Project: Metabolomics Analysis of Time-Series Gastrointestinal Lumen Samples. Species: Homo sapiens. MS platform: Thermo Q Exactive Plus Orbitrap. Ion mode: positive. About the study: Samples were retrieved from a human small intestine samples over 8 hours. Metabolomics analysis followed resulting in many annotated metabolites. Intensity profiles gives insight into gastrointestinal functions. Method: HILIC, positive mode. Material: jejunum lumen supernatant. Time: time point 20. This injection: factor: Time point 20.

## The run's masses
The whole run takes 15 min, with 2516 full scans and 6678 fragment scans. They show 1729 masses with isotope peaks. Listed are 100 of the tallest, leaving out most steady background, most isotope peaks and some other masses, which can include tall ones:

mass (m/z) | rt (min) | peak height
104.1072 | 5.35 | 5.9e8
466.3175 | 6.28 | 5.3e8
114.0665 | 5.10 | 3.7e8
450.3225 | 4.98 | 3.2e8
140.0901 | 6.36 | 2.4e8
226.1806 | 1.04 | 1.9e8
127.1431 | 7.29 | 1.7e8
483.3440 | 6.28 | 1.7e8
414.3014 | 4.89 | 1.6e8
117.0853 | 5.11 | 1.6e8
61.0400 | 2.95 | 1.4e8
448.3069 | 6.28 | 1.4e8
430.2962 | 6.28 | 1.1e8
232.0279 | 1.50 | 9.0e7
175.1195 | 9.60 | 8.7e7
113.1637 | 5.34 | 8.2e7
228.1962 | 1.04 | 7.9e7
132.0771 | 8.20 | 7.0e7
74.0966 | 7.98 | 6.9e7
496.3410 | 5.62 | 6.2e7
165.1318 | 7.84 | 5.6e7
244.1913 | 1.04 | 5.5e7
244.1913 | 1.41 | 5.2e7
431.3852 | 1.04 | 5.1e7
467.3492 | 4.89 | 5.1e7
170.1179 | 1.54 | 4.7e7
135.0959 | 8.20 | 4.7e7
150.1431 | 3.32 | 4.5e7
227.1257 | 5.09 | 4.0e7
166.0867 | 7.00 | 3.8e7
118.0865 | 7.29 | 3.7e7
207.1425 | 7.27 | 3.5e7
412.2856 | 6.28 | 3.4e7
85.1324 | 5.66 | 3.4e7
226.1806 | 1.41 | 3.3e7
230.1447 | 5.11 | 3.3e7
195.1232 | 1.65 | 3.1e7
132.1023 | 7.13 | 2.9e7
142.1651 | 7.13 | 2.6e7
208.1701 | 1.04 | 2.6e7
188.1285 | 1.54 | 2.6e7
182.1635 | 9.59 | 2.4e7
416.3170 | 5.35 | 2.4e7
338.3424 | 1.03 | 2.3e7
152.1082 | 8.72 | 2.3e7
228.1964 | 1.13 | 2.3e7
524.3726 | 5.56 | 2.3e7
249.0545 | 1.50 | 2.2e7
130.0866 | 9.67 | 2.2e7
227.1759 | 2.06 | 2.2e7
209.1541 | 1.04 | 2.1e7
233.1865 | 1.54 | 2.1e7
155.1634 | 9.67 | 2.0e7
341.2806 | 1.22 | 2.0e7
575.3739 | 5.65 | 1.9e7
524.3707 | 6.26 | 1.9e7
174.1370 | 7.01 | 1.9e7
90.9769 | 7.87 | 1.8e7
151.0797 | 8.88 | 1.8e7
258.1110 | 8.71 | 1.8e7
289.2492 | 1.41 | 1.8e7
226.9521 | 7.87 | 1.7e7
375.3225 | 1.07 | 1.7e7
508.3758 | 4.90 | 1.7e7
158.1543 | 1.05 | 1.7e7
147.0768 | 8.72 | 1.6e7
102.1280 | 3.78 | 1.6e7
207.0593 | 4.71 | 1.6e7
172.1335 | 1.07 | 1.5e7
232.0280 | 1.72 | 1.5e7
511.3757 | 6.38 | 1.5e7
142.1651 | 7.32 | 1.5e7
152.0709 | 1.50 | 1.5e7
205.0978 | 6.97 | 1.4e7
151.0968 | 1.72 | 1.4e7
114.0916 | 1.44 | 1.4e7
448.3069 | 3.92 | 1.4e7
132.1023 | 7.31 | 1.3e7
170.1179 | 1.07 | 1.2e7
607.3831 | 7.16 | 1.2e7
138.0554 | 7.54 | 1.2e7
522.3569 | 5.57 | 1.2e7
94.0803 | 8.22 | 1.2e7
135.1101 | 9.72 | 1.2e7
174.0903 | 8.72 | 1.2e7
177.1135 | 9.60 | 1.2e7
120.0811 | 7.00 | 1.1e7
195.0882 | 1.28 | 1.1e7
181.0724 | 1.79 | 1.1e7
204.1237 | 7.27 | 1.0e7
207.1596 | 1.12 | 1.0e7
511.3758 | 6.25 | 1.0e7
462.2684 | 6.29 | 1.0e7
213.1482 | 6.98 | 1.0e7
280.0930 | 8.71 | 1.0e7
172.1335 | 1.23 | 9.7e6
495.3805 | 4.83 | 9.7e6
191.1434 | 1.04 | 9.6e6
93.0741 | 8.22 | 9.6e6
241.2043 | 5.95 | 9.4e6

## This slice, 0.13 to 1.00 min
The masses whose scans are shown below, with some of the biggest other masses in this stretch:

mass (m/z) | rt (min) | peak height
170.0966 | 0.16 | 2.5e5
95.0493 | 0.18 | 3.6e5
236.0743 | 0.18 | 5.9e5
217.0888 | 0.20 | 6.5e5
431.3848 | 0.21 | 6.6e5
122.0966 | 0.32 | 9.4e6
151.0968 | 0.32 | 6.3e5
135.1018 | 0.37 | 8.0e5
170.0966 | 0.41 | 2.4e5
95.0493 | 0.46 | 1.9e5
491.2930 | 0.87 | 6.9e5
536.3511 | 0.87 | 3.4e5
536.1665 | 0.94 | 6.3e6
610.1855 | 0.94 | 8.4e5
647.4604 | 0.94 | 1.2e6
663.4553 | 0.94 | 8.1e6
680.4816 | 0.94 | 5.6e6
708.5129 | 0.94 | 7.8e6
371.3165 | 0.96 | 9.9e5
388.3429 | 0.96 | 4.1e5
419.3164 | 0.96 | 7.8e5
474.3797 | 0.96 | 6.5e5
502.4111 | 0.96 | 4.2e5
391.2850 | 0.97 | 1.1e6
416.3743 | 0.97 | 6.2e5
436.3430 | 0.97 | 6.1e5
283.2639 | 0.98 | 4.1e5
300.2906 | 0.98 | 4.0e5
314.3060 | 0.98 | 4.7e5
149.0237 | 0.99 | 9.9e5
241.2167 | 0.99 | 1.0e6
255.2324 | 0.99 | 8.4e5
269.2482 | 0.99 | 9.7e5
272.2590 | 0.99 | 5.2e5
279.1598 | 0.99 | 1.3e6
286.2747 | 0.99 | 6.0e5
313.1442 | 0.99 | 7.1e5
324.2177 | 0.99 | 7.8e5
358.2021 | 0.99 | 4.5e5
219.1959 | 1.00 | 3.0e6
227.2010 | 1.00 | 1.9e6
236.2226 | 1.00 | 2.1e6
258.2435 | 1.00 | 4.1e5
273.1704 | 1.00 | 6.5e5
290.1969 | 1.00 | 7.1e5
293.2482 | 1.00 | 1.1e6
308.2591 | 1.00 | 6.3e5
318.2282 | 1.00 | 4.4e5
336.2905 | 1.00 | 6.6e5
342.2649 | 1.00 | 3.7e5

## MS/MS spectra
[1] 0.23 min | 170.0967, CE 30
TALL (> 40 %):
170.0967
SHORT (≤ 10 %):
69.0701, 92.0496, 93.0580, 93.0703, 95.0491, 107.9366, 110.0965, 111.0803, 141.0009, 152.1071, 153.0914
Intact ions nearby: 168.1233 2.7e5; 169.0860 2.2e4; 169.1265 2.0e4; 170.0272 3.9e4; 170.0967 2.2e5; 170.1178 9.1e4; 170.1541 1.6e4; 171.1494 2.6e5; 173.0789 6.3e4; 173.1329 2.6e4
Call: Composition C12H12N+; not identified further.

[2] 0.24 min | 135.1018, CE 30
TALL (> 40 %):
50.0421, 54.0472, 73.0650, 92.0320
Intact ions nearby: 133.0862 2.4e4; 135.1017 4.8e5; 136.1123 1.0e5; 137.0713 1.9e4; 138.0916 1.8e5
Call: Likely formula C6H14O3 ([M+H]+, ion C6H15O3+).
Structure candidates for C6H14O3 [M+H]+, most likely first:
  2-(2-Ethoxyethoxy)ethanol, CCOCCOCCO, p=0.39
  not listed, p=0.61
Fragment ions:
  m/z 73.0650 C4H9O+

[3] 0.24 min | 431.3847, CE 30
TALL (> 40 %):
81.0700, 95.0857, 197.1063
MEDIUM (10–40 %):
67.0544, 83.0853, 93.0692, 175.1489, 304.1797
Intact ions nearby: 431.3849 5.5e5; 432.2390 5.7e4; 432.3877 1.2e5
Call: Fragments with one fitting formula: 95.0857 C7H11+, 83.0853 C6H11+, 81.0700 C6H9+, 67.0544 C5H7+. No formula scored well. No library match.

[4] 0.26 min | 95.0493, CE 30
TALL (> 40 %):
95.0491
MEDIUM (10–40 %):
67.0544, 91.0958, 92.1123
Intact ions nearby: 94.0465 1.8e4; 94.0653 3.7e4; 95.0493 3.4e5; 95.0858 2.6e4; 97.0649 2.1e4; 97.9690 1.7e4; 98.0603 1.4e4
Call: Best ion formula, uncertain: C6H7O+.
Fragment ions:
  m/z 67.0544 C5H7+
  m/z 95.0491 C6H7O+ (precursor)

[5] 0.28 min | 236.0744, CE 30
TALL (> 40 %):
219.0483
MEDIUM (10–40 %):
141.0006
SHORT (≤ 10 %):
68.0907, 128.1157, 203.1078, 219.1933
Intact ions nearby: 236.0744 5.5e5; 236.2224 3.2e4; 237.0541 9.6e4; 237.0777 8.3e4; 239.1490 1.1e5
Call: Best ion formula, uncertain: C12H14NO2S+.
Fragment ions:
  m/z 141.0006 C6H5O2S+
  m/z 219.0483 C12H11O2S+

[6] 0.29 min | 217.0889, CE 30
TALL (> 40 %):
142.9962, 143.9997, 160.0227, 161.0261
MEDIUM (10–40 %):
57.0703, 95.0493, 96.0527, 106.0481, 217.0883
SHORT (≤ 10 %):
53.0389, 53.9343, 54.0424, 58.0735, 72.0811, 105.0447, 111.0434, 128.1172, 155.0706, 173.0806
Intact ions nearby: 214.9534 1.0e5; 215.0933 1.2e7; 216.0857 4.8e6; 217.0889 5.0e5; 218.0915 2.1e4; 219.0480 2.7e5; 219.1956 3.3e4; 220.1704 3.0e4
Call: Probably not a sample metabolite as such: magnesium adduct ion, MgC4H16N3O4Na+.

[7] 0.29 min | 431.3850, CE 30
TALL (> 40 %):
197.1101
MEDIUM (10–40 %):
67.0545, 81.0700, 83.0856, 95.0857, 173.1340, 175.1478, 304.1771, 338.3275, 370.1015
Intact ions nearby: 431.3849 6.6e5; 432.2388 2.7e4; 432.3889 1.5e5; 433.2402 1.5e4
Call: Fragments with one fitting formula: 95.0857 C7H11+, 83.0856 C6H11+, 81.0700 C6H9+, 67.0545 C5H7+. No formula scored well. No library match.

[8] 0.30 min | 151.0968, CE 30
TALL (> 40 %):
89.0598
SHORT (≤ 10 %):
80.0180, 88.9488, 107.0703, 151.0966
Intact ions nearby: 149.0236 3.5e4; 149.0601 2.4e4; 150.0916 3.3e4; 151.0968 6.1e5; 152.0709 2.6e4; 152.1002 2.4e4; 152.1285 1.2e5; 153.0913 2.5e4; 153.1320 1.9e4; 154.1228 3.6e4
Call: Likely formula C6H14O4 ([M+H]+, ion C6H15O4+).
Structure candidates for C6H14O4 [M+H]+, most likely first:
  Triethylene glycol, OCCOCCOCCO, p=0.41
  not listed, p=0.59
Fragment ions:
  m/z 89.0598 C4H9O2+
  m/z 151.0966 C6H15O4+ (precursor)

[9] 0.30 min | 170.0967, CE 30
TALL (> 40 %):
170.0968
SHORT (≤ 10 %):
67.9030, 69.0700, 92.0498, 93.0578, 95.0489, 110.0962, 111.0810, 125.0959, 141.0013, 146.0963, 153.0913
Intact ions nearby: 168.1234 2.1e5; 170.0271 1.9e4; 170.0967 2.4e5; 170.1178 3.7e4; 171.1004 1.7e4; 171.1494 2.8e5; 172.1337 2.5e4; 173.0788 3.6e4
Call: Composition C12H12N+; not identified further.

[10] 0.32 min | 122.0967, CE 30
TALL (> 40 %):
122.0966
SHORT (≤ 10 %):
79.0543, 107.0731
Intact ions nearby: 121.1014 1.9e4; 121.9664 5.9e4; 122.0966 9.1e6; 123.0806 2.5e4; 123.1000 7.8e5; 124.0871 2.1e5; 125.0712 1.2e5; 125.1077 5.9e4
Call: Likely formula C8H11N ([M+H]+, ion C8H12N+). A better scan would help confirm this.
Structure candidates for C8H11N [M+H]+, most likely first:
  2,4,6-Trimethylpyridine, Cc1cc(C)nc(C)c1, p=0.37
  2,6-Xylidine, Cc1cccc(C)c1N, p=0.07
  1,4-dimethylazepine, CC1=CC=CN(C)C=C1, p=0.03
  not listed, p=0.53
Fragment ions:
  m/z 79.0543 C6H7+
  m/z 107.0731 C7H9N+•
  m/z 122.0966 C8H12N+ (precursor)

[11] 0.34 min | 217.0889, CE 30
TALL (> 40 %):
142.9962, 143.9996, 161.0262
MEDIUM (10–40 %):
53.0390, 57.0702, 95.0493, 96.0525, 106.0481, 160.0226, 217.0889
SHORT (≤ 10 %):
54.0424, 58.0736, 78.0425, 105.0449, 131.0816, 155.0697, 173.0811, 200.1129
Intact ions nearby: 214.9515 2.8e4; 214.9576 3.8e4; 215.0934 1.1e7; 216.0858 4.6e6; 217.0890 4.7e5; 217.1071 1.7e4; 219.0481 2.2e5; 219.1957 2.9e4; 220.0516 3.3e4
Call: Probably not a sample metabolite as such: magnesium adduct ion, MgC4H16N3O4Na+.

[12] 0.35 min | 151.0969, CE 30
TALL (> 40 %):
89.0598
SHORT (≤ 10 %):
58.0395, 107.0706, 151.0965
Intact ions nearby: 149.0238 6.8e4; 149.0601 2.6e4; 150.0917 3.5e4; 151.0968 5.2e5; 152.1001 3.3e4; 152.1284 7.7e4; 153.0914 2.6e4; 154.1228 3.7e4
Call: Likely formula C6H14O4 ([M+H]+, ion C6H15O4+).
Structure candidates for C6H14O4 [M+H]+, most likely first:
  Triethylene glycol, OCCOCCOCCO, p=0.41
  not listed, p=0.59
Fragment ions:
  m/z 89.0598 C4H9O2+
  m/z 151.0965 C6H15O4+ (precursor)

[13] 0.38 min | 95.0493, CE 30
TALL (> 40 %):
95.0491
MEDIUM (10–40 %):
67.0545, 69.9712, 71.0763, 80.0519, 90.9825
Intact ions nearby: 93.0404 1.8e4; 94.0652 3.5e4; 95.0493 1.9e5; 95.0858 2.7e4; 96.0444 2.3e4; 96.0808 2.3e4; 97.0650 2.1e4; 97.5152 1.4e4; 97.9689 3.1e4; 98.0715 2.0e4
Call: Composition C6H7O+; not identified further. A better scan would help confirm this.

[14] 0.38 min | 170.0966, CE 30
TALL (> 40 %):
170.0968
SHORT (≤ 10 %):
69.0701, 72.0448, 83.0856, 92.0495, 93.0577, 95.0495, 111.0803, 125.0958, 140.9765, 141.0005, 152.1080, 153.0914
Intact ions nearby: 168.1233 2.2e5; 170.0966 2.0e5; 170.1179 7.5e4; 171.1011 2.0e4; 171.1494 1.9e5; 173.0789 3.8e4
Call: Composition C12H12N+; not identified further.

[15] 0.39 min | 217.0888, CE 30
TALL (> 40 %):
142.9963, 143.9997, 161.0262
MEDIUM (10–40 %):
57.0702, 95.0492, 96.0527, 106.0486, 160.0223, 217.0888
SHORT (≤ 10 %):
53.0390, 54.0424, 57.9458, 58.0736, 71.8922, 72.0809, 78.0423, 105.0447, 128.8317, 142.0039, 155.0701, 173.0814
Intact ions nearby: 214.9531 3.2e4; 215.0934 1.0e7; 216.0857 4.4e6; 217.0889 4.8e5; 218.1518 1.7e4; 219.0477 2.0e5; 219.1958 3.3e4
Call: Probably not a sample metabolite as such: magnesium adduct ion, MgC4H16N3O4Na+.

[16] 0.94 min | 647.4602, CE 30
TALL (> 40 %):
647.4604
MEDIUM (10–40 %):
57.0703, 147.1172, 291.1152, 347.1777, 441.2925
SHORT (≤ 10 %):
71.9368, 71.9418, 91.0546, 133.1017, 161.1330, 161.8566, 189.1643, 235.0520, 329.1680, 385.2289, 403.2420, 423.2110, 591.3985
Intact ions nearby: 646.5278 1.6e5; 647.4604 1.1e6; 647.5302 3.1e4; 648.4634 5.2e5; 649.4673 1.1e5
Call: Tentatively Irgafos 168, CC(C)(C)c1ccc(OP(Oc2ccc(C(C)(C)C)cc2C(C)(C)C)Oc2ccc(C(C)(C)C)cc2C(C)(C)C)c(C(C)(C)C)c1 (C42H63O3P, [M+H]+). Class: Benzene and substituted derivatives.
Structure candidates for C42H63O3P [M+H]+, most likely first:
  Irgafos 168, CC(C)(C)c1ccc(OP(Oc2ccc(C(C)(C)C)cc2C(C)(C)C)Oc2ccc(C(C)(C)C)cc2C(C)(C)C)c(C(C)(C)C)c1, p=0.61
  tris(3,5-ditert-butylphenyl) phosphite, CC(C)(C)c1cc(OP(Oc2cc(C(C)(C)C)cc(C(C)(C)C)c2)Oc2cc(C(C)(C)C)cc(C(C)(C)C)c2)cc(C(C)(C)C)c1, p=0.04
  not listed, p=0.35
Fragment ions:
  m/z 57.0703 C4H9+
  m/z 91.0546 C7H7+
  m/z 133.1017 C10H13+
  m/z 147.1172 C11H15+
  m/z 161.1330 C12H17+
  m/z 189.1643 C14H21+
  m/z 235.0520 C12H12O3P+
  m/z 291.1152 C16H20O3P+
  m/z 347.1777 C20H28O3P+
  m/z 403.2420 C24H36O3P+
  m/z 591.3985 C38H56O3P+
  m/z 647.4604 C42H64O3P+ (precursor)

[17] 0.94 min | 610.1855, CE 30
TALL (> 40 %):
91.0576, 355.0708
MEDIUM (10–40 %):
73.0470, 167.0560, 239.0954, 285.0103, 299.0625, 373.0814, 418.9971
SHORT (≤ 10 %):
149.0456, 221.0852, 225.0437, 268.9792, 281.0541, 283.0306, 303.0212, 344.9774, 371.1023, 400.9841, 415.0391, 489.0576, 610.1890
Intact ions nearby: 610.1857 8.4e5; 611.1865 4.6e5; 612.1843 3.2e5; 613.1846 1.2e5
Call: Reads as siloxane background ion.

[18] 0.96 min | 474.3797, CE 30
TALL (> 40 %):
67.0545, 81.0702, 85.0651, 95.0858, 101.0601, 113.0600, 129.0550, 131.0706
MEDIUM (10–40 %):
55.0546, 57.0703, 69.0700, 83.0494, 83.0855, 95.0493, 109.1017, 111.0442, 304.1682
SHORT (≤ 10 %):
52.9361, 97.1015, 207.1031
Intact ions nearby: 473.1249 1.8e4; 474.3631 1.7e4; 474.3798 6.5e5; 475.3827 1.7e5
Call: Formula candidates: C26H52NO6+, score 0.84. Under C26H52NO6+: fragments: 207.1031 C12H15O3+, 131.0706 C6H11O3+, 129.0550 C6H9O3+, 113.0600 C6H9O2+, 111.0442 C6H7O2+, 109.1017 C8H13+, 101.0601 C5H9O2+, 97.1015 C7H13+, 95.0858 C7H11+, 95.0493 C6H7O+, 85.0651 C5H9O+, 83.0855 C6H11+, 83.0494 C5H7O+, 81.0702 C6H9+, 69.0700 C5H9+, 67.0545 C5H7+, 57.0703 C4H9+, 55.0546 C4H7+. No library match.

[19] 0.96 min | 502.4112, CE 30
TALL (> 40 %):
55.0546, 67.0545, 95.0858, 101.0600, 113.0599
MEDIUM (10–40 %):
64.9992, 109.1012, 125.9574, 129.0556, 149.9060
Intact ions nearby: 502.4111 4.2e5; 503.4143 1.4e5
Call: Formula candidates: C28H56NO6+, score 0.86. Under C28H56NO6+: assigned product ions: 129.0556 C6H9O3+, 113.0599 C6H9O2+, 109.1012 C8H13+, 101.0600 C5H9O2+, 95.0858 C7H11+, 67.0545 C5H7+, 55.0546 C4H7+. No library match.

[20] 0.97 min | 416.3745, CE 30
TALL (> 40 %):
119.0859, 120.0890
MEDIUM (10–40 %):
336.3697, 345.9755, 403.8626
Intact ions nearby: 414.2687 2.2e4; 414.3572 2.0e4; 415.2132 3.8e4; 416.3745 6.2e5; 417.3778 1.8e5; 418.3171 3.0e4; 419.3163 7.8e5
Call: Best ion formula, uncertain: C24H50NO4+.
Fragment ions:
  m/z 119.0859 C9H11+

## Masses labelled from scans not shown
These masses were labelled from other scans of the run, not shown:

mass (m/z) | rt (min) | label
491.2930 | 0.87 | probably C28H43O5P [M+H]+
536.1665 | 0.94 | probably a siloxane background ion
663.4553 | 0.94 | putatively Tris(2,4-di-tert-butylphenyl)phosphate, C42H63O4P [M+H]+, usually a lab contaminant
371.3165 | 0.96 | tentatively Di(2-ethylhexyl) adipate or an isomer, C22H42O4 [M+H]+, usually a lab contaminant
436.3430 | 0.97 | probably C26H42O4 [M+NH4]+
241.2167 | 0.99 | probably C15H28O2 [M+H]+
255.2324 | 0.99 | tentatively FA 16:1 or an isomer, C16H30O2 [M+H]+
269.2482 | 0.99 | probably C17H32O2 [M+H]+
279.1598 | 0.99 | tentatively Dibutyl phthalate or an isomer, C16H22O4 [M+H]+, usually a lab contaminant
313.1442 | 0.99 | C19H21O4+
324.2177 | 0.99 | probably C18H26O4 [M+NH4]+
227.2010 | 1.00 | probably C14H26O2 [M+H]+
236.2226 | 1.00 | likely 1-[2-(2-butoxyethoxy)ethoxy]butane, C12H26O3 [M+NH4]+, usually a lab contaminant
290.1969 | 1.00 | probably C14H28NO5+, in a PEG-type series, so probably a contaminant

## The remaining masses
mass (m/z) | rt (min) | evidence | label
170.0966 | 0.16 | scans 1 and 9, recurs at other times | probably C12H12N+ (perhaps background, or a peak's tail)
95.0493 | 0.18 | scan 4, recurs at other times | tentatively C6H7O+ (perhaps background, or a peak's tail)
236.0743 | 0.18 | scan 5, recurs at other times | tentatively C12H14NO2S+ (perhaps background, or a peak's tail)
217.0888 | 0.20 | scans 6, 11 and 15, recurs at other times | probably a magnesium adduct ion (perhaps background, or a peak's tail)
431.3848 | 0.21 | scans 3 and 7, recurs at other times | unknown (perhaps background, or a peak's tail)
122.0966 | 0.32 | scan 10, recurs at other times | probably C8H11N [M+H]+ (perhaps background, or a peak's tail)
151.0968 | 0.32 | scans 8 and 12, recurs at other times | probably C6H14O4 [M+H]+ (perhaps background, or a peak's tail)
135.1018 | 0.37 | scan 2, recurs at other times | probably C6H14O3 [M+H]+ (perhaps background, or a peak's tail)
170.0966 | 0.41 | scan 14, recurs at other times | probably C12H12N+ (perhaps background, or a peak's tail)
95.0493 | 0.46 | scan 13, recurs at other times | probably C6H7O+ (perhaps background, or a peak's tail)
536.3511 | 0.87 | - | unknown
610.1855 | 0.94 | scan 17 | probably a siloxane background ion
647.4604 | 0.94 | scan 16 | tentatively Irgafos 168, C42H63O3P [M+H]+, usually a lab contaminant
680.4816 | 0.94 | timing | probably [M+NH4]+ of the molecule that gives 663.4553 (putatively Tris(2,4-di-tert-butylphenyl)phosphate), usually a lab contaminant
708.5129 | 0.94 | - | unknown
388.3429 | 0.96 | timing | probably [M+NH4]+ of the molecule that gives 371.3165 (tentatively Di(2-ethylhexyl) adipate or an isomer), usually a lab contaminant
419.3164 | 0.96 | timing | probably [M+H]+ of the molecule that gives 436.3430 (C26H42O4)
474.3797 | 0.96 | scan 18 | unknown
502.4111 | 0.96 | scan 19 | unknown
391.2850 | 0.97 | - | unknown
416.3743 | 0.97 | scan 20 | tentatively C24H50NO4+
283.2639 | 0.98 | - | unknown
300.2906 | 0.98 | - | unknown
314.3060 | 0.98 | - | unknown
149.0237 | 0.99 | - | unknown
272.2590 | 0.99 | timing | probably [M+NH4]+ of the molecule that gives 255.2324 (tentatively FA 16:1 or an isomer)
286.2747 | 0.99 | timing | probably [M+NH4]+ of the molecule that gives 269.2482 (C17H32O2)
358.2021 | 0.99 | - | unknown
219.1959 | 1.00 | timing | probably [M+H]+ of the molecule that gives 236.2226 (likely 1-[2-(2-butoxyethoxy)ethoxy]butane), usually a lab contaminant
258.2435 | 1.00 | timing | probably [M+NH4]+ of the molecule that gives 241.2167 (C15H28O2)
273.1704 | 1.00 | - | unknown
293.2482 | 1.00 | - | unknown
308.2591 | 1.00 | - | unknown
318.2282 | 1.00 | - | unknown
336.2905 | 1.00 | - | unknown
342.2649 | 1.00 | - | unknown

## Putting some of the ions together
- At 0.94 min, 2 masses probably come from one molecule, putatively Tris(2,4-di-tert-butylphenyl)phosphate (C42H63O4P), usually a lab contaminant: 663.4553 [M+H]+ and 680.4816 [M+NH4]+.
- At 0.96 min, 2 masses probably come from one molecule, tentatively Di(2-ethylhexyl) adipate or an isomer (C22H42O4), usually a lab contaminant: 371.3165 [M+H]+ and 388.3429 [M+NH4]+.
- At 0.97 min, 2 masses probably come from one molecule, C26H42O4: 436.3430 [M+NH4]+ and 419.3164 [M+H]+.
- At 0.99 min, 2 masses probably come from one molecule, tentatively FA 16:1 or an isomer (C16H30O2): 255.2324 [M+H]+ and 272.2590 [M+NH4]+.
- At 0.99 min, 2 masses probably come from one molecule, C15H28O2: 241.2167 [M+H]+ and 258.2435 [M+NH4]+.
- At 0.99 min, 2 masses probably come from one molecule, C17H32O2: 269.2482 [M+H]+ and 286.2747 [M+NH4]+.
- At 1.00 min, 2 masses probably come from one molecule, likely 1-[2-(2-butoxyethoxy)ethoxy]butane (C12H26O3), usually a lab contaminant: 236.2226 [M+NH4]+ and 219.1959 [M+H]+.